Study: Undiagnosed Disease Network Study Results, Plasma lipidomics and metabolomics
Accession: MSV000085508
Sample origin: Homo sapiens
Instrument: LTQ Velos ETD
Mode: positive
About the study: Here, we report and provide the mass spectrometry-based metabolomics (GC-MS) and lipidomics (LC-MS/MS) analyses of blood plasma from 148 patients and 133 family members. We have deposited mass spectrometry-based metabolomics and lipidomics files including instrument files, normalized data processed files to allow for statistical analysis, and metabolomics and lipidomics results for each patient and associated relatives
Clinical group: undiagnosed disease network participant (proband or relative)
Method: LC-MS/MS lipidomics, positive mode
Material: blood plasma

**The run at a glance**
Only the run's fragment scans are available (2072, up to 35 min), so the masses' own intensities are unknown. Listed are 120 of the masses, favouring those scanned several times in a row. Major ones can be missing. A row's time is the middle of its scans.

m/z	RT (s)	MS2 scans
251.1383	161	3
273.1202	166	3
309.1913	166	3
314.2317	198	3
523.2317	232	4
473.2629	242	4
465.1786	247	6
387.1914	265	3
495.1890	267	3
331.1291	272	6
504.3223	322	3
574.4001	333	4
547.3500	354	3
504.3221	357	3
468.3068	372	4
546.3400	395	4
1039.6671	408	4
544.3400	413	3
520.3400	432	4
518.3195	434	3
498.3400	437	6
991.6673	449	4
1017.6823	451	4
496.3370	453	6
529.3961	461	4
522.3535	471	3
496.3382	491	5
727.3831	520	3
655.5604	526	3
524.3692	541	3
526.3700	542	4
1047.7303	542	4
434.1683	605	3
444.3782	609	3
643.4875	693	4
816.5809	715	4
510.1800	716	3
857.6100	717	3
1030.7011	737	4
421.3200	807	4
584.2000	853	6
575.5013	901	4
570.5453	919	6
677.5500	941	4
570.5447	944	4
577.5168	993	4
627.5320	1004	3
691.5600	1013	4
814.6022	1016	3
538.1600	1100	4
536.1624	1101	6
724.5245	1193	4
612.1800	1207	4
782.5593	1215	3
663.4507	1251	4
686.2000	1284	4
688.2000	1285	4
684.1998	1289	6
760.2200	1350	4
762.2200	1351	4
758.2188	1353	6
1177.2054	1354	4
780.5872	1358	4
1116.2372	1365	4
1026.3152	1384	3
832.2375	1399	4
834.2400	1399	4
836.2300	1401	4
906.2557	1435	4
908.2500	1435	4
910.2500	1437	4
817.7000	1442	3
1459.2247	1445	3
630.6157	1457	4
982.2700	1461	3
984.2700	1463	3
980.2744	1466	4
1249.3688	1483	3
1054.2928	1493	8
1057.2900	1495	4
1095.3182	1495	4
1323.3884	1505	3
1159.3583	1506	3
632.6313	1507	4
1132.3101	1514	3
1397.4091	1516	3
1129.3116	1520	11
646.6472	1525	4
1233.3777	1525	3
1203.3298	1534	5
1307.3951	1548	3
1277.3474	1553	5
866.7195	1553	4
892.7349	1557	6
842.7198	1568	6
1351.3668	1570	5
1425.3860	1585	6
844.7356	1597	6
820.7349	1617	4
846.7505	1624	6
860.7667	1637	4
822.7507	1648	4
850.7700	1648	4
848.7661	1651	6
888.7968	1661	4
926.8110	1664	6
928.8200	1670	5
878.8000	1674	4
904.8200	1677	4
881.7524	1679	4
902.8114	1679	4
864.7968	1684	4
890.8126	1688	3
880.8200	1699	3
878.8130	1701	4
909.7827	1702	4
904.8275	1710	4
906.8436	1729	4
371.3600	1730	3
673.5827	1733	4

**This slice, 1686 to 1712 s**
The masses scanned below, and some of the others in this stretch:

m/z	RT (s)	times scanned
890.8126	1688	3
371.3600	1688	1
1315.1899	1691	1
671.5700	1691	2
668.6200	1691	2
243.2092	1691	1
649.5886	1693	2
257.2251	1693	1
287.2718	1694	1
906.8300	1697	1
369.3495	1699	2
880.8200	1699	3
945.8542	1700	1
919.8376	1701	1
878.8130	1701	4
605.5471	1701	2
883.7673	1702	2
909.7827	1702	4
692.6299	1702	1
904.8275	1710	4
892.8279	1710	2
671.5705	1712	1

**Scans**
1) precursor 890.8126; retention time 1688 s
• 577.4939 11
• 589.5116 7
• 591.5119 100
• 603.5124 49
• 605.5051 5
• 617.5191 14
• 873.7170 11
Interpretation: Composition C56H108NO6+; not identified further. Much of the strong signal is not assigned to this ion.

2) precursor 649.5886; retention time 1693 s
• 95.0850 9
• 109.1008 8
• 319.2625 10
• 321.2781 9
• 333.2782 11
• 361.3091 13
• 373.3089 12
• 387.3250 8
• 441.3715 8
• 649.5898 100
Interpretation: A weak lead: CE 18:2, C45H76O2, [M+H]+.
Peaks: 649.5898 = C45H77O2+ precursor; 441.3715 = C30H49O2+; 387.3250 = C26H43O2+; 373.3089 = C25H41O2+; 361.3091 = C24H41O2+; 333.2782 = C22H37O2+; 321.2781 = C21H37O2+; 319.2625 = C21H35O2+; 109.1008 = C8H13+; 95.0850 = C7H11+

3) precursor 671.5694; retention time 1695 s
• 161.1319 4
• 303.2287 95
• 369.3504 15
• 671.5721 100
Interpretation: Comes out with scan 2, and the two masses fit one molecule, C45H76O2, as [M+H]+ there and [M+Na]+ here. CE 18:2, C45H76O2, [M+Na]+ (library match). Double-bond position and branching are not determined. Belongs to cholesteryl ester.
Peaks: 671.5721 = C45H76NaO2+ precursor; 369.3504 = C27H45+; 303.2287 = C18H32NaO2+; 161.1319 = C12H17+

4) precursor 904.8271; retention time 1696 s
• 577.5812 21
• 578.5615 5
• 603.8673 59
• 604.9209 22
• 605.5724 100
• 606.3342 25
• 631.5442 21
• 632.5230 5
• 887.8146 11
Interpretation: Ion formula probably C57H110NO6+.

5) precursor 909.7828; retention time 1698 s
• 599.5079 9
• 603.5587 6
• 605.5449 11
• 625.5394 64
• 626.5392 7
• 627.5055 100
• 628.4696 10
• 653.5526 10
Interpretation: Composition C57H106NaO6+; not identified further. A better scan would help confirm this.

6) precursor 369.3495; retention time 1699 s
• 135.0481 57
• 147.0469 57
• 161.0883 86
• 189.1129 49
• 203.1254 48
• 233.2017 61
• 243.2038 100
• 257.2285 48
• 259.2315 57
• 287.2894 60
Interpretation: Composition C27H45+; not identified further. A better scan would help confirm this. Much of the strong signal is not assigned to this ion.

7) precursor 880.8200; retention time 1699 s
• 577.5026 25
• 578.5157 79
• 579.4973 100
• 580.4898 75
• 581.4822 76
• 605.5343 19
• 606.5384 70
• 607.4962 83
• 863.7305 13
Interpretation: Ion formula probably C55H108NO6+. What was isolated is the M+2 isotope of that ion.

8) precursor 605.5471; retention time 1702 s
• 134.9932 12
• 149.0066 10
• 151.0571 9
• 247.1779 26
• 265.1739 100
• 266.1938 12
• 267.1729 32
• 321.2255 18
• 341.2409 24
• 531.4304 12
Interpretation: Composition C39H73O4+; not identified further. A better scan would help confirm this.

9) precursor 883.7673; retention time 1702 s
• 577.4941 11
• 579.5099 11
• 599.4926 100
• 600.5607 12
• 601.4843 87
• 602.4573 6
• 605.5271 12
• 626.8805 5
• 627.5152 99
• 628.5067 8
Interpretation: Composition C55H104NaO6+; not identified further. A better scan would help confirm this.

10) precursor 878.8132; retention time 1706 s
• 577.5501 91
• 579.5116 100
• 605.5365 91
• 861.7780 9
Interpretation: Ion formula probably C55H108NO6+.

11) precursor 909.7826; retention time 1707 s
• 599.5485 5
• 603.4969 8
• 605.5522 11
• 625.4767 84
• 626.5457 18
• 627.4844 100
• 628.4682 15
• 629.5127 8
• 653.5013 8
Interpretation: Composition C57H106NaO6+; not identified further. Class: Glycerolipids. A better scan would help confirm this.
Peaks: 628.4682 = C37H65NaO6+•; 625.4767 = C38H66NaO5+

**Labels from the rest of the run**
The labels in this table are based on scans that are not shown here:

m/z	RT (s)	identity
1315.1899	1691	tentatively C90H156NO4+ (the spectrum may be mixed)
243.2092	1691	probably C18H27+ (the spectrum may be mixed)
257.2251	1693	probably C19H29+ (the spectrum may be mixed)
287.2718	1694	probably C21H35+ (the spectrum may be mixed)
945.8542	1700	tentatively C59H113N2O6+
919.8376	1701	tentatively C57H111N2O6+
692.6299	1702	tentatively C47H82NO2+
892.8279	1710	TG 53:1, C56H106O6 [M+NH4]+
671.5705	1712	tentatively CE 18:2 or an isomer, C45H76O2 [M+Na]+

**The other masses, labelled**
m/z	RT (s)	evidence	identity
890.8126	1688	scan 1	probably C56H108NO6+ (the spectrum may be mixed)
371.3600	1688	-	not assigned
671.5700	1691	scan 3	putatively CE 18:2, C45H76O2 [M+Na]+
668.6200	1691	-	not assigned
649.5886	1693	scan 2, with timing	probably [M+H]+ of the molecule that gives 671.5700 (putatively CE 18:2)
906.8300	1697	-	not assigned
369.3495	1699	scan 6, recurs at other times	probably C27H45+ (the spectrum may be mixed) (perhaps background, or a peak's tail)
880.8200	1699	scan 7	perhaps an isotope peak of C55H108NO6+
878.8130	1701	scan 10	tentatively C55H108NO6+
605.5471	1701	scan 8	probably C39H73O4+
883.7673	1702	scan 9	probably C55H104NaO6+
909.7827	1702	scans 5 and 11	probably C57H106NaO6+
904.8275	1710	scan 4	tentatively C57H110NO6+

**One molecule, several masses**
- At 1691 s, 2 masses probably come from one molecule, putatively CE 18:2 (C45H76O2): 671.5700 [M+Na]+ and 649.5886 [M+H]+.